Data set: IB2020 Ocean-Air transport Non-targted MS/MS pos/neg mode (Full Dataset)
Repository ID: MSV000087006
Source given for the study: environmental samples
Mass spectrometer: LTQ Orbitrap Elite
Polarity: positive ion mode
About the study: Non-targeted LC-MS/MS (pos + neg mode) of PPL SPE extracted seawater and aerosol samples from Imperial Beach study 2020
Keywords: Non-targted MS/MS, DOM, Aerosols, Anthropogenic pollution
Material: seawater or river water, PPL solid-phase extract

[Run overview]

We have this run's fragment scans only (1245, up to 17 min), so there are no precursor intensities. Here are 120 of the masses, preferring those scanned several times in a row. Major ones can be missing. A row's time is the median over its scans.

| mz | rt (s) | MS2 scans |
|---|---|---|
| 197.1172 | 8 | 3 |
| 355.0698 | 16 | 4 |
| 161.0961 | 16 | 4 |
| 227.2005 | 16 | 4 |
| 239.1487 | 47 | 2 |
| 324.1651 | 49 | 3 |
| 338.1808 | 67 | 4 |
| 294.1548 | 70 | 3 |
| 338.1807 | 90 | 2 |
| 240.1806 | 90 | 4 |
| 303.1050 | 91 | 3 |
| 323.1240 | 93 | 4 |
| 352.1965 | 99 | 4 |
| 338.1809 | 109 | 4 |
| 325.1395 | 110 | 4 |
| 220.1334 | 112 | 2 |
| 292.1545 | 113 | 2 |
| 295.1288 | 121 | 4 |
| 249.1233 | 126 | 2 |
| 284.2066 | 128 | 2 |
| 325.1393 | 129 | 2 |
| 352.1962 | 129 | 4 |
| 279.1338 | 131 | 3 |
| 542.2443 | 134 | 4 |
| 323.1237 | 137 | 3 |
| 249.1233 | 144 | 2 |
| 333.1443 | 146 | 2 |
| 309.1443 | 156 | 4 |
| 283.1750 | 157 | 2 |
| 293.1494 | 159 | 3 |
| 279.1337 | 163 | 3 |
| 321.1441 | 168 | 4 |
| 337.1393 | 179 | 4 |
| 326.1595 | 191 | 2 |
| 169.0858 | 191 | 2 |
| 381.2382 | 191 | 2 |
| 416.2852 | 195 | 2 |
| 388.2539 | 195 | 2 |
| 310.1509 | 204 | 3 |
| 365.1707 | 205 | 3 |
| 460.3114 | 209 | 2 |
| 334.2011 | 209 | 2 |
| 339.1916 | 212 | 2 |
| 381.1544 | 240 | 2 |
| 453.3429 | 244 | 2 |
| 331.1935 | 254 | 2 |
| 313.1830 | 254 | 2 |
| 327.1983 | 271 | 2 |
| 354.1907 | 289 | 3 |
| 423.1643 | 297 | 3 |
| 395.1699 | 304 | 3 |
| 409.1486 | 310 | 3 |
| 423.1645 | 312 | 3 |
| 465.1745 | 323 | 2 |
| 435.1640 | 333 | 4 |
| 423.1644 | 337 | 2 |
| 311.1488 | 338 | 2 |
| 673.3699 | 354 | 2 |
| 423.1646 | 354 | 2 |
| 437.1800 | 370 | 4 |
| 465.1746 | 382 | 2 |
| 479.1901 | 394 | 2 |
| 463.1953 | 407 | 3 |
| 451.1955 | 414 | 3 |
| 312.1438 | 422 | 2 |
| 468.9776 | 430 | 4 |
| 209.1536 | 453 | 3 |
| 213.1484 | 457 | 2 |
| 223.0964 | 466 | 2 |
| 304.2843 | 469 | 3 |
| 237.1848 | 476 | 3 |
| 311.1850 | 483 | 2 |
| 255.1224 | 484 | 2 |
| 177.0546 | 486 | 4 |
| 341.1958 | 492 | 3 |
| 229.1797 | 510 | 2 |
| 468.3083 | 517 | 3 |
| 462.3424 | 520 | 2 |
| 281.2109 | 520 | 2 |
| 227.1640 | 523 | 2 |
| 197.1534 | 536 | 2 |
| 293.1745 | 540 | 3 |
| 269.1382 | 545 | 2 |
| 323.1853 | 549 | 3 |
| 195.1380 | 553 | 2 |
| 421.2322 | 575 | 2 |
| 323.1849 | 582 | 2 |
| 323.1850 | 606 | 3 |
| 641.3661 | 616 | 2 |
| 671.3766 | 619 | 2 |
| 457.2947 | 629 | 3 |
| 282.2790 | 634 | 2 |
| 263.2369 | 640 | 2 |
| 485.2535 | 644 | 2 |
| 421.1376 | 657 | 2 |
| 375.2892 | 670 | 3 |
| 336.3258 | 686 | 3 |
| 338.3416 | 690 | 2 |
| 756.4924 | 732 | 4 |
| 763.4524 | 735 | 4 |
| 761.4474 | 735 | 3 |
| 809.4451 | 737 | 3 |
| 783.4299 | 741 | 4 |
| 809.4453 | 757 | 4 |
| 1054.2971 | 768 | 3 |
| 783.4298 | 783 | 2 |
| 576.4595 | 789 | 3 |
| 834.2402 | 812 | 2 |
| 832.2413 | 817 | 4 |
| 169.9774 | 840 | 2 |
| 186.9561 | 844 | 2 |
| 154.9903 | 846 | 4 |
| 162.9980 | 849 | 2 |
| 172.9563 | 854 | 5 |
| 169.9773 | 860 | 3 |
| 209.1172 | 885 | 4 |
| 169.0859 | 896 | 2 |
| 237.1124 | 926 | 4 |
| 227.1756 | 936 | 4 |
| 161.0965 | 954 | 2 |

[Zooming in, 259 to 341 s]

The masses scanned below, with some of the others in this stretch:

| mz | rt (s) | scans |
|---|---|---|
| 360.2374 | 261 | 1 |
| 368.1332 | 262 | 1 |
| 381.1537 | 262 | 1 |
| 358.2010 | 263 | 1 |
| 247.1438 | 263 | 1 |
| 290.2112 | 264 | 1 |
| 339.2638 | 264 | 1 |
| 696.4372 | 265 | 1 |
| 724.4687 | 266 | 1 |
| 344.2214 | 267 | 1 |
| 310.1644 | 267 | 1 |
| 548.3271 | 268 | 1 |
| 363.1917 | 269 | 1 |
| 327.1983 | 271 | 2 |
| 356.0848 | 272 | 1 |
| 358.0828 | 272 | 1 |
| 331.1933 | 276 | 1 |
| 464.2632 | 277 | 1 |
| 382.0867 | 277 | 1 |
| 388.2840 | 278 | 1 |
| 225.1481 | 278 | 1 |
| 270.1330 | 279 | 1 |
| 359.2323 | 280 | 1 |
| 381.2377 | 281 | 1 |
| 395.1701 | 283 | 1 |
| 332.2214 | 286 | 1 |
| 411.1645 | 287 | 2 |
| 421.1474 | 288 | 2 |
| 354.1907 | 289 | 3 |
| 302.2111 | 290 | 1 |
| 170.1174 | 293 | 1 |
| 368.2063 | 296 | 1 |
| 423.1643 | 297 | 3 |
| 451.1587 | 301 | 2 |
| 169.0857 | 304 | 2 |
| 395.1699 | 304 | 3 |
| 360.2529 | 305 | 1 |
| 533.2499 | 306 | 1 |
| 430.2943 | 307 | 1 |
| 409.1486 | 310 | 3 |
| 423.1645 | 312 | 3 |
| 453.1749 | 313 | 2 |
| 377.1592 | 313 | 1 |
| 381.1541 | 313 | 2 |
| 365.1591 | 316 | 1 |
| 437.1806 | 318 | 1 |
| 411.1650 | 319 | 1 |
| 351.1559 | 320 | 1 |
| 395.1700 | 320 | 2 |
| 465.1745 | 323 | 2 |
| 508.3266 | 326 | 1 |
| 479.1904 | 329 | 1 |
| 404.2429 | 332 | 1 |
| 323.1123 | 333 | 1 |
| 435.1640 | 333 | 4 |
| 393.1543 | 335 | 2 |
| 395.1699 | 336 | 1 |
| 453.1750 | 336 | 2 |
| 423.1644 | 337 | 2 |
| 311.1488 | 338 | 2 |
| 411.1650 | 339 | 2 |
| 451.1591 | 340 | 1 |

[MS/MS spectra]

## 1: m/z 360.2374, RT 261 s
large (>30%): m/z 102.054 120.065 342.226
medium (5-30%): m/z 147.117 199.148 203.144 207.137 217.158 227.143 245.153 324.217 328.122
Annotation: C18H34NO6+; most likely C18H33NO6 as [M+H]+. No structure assigned.
Annotated peaks:
  342.226 C18H32NO5+ (loss of H2O)
  245.153 C16H21O2+
  227.143 C16H19O+
  217.158 C15H21O+
  199.148 C15H19+
  147.117 C11H15+
  120.065 C4H10NO3+
  102.054 C4H8NO2+
Ranked candidates for C18H33NO6 [M+H]+:
  CC(O)C(NC(=O)CCCCCCCCCCCCC(=O)O)C(=O)O (in silico), p=11%
  other, p=89%

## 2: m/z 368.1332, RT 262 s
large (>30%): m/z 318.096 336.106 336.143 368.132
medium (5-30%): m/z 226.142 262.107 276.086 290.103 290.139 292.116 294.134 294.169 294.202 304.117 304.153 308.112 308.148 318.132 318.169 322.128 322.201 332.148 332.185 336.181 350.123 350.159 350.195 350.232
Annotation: Losses from the precursor: CH4O to 336.106, CH2O2 + H2O to 304.117. Ranked ion formulas (unconfirmed): C17H22NO8+, score 0.87. Top candidate: [M+H]+ of C17H21NO8. Assuming C17H22NO8+: assigned product ions: 336.106 C16H18NO7+, 318.096 C16H16NO6+, 308.112 C15H18NO6+, 304.117 C16H18NO5+, 276.086 C14H14NO5+, 262.107 C14H16NO4+.

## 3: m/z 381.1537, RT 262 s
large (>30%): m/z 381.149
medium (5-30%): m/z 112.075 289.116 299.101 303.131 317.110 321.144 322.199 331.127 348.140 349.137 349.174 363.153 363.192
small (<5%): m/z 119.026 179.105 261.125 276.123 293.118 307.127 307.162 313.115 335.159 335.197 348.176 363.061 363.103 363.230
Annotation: By mass alone: 112.075 C6H10NO+.

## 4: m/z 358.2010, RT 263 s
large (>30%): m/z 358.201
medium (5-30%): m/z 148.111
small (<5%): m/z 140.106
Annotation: The ion is C21H28NO4+.
Annotated peaks:
  358.201 C21H28NO4+ (precursor)
  148.111 C10H14N+
  140.106 C8H14NO+

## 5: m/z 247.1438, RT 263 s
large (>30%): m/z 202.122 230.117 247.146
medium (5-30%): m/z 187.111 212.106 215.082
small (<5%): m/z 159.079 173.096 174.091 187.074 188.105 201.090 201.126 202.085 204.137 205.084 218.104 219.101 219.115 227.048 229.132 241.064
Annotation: Losses from the precursor: NH3 to 230.117, H2O + NH3 to 212.106, CH3NO to 202.122. Ranked ion formulas (unconfirmed): C14H19N2O2+, score 0.96. Top candidate: [M+H]+ of C14H18N2O2. Assuming C14H19N2O2+: fragment formulas: 230.117 C14H16NO2+, 229.132 C14H17N2O+, 212.106 C14H14NO+, 204.137 C13H18NO+, 202.122 C13H16NO+, 202.085 C12H12NO2+, 201.090 C13H13O2+, 188.105 C12H14NO+, 187.111 C13H15O+, 187.074 C12H11O2+, 174.091 C11H12NO+, 173.096 C12H13O+, 159.079 C11H11O+.

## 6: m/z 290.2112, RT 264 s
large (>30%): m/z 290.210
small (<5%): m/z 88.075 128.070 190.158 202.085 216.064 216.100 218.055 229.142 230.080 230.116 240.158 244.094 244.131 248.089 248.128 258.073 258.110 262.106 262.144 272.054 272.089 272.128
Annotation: The ion is C18H28NO2+. A better scan would help confirm this.

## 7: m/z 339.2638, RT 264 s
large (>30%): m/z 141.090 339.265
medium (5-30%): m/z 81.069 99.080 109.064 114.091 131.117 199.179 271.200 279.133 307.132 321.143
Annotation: C19H35N2O3+; most likely C19H34N2O3 as [M+H]+. No structure assigned.
Annotated peaks:
  339.265 C19H35N2O3+ (precursor)
  271.200 C14H27N2O3+ (loss of C5H8)
  199.179 C11H23N2O+
  141.090 C8H13O2+
  131.117 C6H15N2O+
  114.091 C6H12NO+
  109.064 C7H9O+
  99.080 C6H11O+
  81.069 C6H9+

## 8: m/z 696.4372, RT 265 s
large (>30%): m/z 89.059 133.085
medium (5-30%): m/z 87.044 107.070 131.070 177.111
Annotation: Likely HO-PEG15-OH, OCCOCCOCCOCCOCCOCCOCCOCCOCCOCCOCCOCCOCCOCCOCCO (C30H62O16, [M+NH4]+). Class: Organooxygen compounds.
Annotated peaks:
  177.111 C8H17O4+
  133.085 C6H13O3+
  131.070 C6H11O3+
  107.070 C4H11O3+
  89.059 C4H9O2+
  87.044 C4H7O2+
Ranked candidates for C30H62O16 [M+NH4]+:
  HO-PEG15-OH, OCCOCCOCCOCCOCCOCCOCCOCCOCCOCCOCCOCCOCCOCCOCCO, p=89%
  other, p=11%

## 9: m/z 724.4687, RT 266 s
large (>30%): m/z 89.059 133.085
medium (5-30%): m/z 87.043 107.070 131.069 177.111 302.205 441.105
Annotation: Best ion formula, uncertain: C32H70NO16+.
Annotated peaks:
  177.111 C8H17O4+
  133.085 C6H13O3+
  131.069 C6H11O3+
  107.070 C4H11O3+
  89.059 C4H9O2+
  87.043 C4H7O2+
Ranked candidates for C32H66O16 [M+NH4]+:
  OCCOCCOCCOCCOCCOCCOCCOCCCCOCCOCCOCCOCCOCCOCCOCCO (in silico), p=11%
  CCOCCOCCOCCOCCOCCOCCOCCOCCOCCOCCOCCOCCOCCOCCOCCO, p=4%
  other, p=85%

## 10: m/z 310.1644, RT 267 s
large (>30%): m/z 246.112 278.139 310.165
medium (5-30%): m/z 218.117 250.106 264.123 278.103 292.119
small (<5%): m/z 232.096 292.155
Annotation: The ion is C16H24NO5+.

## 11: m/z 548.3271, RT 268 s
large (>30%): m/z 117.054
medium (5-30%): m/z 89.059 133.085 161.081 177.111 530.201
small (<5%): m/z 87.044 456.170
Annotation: Likely COC(=O)COCCOCCOCCOCCOCCOCCOCCOCCOCCOCCO (C23H46O13, [M+NH4]+). Class: Carboxylic acids and derivatives.
Annotated peaks:
  177.111 C8H17O4+
  161.081 C7H13O4+
  133.085 C6H13O3+
  117.054 C5H9O3+
  89.059 C4H9O2+
  87.044 C4H7O2+
Ranked candidates for C23H46O13 [M+NH4]+:
  COC(=O)COCCOCCOCCOCCOCCOCCOCCOCCOCCOCCO, p=73%
  O=C(O)CCOCCOCCOCCOCCOCCOCCOCCOCCOCCOCCO, p=4%
  other, p=23%

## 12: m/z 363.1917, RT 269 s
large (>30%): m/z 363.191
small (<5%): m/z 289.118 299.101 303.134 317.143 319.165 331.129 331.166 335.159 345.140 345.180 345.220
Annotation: Losses from the precursor: H2O to 345.180, C2H4 to 335.159, CH4O to 331.166.

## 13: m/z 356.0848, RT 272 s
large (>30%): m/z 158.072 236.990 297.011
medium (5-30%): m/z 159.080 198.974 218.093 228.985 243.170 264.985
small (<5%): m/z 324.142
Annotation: Losses from the precursor: C3H9N to 297.011. Ranked ion formulas (unconfirmed): C10H19N3O9P+, score 0.31.

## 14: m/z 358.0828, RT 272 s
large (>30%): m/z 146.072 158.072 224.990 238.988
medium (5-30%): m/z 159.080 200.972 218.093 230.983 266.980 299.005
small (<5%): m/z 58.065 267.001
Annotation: Reads as calcium adduct ion (CaC10H24NO8S+).

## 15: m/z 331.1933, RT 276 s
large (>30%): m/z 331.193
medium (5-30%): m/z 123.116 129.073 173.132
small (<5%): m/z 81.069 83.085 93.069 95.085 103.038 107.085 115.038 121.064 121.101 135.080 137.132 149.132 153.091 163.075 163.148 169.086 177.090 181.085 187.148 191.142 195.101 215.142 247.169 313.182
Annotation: Losses from the precursor: H2O to 313.182. Ranked ion formulas (unconfirmed): C17H31O4S+, score 0.63. Top candidate: [M+H]+ of C17H30O4S. Assuming C17H31O4S+: peaks explained: 313.182 C17H29O3S+, 247.169 C16H23O2+, 215.142 C15H19O+, 195.101 C11H15O3+, 191.142 C13H19O+, 187.148 C14H19+, 181.085 C10H13O3+, 177.090 C11H13O2+, 173.132 C13H17+, 169.086 C9H13O3+, 163.148 C12H19+, 163.075 C10H11O2+, 153.091 C9H13O2+, 149.132 C11H17+, 137.132 C10H17+, 135.080 C9H11O+, 129.073 C7H13S+, 123.116 C9H15+, 121.101 C9H13+, 121.064 C8H9O+, 115.038 C5H7O3+, 107.085 C8H11+, 103.038 C4H7O3+, 95.085 C7H11+, 93.069 C7H9+, 83.085 C6H11+, 81.069 C6H9+.

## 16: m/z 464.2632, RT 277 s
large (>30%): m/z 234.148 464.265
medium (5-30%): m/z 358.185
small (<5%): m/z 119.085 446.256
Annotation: Ranked ion formulas (unconfirmed): C25H38NO7+, score 0.87. Top candidate: [M+H]+ of C25H37NO7. Assuming C25H38NO7+: assigned product ions: 358.185 C17H28NO7+, 234.148 C14H20NO2+, 119.085 C9H11+.

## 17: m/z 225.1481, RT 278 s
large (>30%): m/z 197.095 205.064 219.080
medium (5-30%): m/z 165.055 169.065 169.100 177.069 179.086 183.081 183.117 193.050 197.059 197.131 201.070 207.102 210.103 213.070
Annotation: The ion is C13H21O3+. A better scan would help confirm this.

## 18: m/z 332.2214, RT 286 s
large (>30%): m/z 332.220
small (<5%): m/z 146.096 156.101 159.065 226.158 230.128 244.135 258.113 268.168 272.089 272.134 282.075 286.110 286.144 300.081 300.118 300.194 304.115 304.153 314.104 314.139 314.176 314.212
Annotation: Losses from the precursor: CH4O to 300.194. By mass alone: 156.101 C8H14NO2+, 146.096 C10H12N+.

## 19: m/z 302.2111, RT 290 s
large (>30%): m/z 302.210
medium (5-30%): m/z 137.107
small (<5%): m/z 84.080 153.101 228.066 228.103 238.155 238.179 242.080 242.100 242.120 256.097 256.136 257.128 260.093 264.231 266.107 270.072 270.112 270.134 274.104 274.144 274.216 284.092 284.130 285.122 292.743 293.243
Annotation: Losses from the precursor: CO to 274.216. By mass alone: 137.107 C8H13N2+, 84.080 C5H10N+. Commonly read as 84.080 (lysine or pipecolate immonium), though other structures fit.

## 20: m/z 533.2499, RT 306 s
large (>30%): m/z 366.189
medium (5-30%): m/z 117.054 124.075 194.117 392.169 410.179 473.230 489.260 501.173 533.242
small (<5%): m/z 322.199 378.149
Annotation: By mass alone: 124.075 C7H10NO+, 117.054 C5H9O3+.

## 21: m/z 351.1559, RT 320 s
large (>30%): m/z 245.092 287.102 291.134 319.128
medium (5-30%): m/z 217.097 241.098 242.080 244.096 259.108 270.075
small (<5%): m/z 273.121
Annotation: Losses from the precursor: CH4O to 319.128, C2H4O2 to 291.134.

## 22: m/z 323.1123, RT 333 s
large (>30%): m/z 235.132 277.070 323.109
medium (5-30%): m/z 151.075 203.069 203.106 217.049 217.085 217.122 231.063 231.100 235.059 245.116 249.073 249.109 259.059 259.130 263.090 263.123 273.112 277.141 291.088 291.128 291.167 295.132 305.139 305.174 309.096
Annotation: Losses from the precursor: C2H6O to 277.070. Ranked ion formulas (unconfirmed): C16H19O7+, score 0.77. Top candidate: [M+H]+ of C16H18O7. Assuming C16H19O7+: fragments: 309.096 C15H17O7+, 277.070 C14H13O6+, 263.090 C14H15O5+, 259.059 C14H11O5+, 245.116 C15H17O3+, 235.132 C14H19O3+, 235.059 C12H11O5+, 231.100 C14H15O3+, 217.122 C14H17O2+, 217.085 C13H13O3+, 217.049 C12H9O4+, 203.106 C13H15O2+, 203.069 C12H11O3+, 151.075 C9H11O2+.

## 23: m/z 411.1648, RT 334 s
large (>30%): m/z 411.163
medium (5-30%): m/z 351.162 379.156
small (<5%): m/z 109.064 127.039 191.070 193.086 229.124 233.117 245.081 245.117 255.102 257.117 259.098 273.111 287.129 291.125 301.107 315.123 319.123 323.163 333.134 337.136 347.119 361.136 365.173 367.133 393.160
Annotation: Best ion formula, uncertain: C20H27O9+.

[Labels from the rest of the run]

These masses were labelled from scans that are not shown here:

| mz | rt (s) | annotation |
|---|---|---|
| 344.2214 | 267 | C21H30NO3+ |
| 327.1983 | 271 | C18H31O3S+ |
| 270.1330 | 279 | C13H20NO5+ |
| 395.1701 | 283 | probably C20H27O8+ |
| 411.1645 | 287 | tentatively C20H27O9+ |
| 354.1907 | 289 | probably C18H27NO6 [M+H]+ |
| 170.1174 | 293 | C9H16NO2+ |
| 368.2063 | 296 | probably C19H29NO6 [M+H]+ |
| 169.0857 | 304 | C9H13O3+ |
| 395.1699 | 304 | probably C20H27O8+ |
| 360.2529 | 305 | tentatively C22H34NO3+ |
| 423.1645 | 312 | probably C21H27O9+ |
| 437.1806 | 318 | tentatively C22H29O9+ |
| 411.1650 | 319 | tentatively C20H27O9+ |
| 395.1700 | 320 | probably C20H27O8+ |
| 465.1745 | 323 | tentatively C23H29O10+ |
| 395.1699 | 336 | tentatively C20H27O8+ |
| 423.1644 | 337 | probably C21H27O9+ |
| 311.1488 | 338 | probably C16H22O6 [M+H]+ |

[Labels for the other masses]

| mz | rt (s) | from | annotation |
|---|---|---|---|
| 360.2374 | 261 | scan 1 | probably C18H33NO6 [M+H]+ |
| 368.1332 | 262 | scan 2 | unassigned |
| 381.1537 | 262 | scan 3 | unassigned |
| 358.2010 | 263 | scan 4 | C21H28NO4+ |
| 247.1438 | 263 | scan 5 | unassigned |
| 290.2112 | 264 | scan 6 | probably C18H28NO2+ |
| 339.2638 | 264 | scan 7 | probably C19H34N2O3 [M+H]+ |
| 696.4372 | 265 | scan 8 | likely HO-PEG15-OH, C30H62O16 [M+NH4]+, usually a lab contaminant |
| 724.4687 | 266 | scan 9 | tentatively C32H70NO16+ |
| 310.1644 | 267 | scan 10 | probably C16H24NO5+ |
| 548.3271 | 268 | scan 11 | likely COC(=O)COCCOCCOCCOCCOCCOCCOCCOCCOCCOCCO, C23H46O13 [M+NH4]+, usually a lab contaminant |
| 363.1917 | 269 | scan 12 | unassigned |
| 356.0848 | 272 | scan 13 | unassigned |
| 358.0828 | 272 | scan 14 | probably a calcium adduct ion |
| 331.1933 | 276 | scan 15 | unassigned |
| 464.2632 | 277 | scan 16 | unassigned |
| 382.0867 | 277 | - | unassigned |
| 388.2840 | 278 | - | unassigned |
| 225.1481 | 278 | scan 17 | probably C13H21O3+ |
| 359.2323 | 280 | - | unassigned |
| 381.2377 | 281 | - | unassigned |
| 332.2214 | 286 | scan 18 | unassigned |
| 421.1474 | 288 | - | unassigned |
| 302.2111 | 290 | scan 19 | unassigned |
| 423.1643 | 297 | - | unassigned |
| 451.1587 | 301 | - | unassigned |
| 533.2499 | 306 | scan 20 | unassigned |
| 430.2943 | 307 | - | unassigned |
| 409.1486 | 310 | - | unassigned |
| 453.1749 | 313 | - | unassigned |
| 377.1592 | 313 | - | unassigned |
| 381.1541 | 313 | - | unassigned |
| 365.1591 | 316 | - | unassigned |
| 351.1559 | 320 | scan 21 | unassigned |
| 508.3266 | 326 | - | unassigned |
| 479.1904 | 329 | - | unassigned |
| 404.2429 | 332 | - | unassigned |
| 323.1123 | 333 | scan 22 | unassigned |
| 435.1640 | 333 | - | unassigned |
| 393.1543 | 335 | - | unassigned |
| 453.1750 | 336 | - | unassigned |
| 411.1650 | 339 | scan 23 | tentatively C20H27O9+ |
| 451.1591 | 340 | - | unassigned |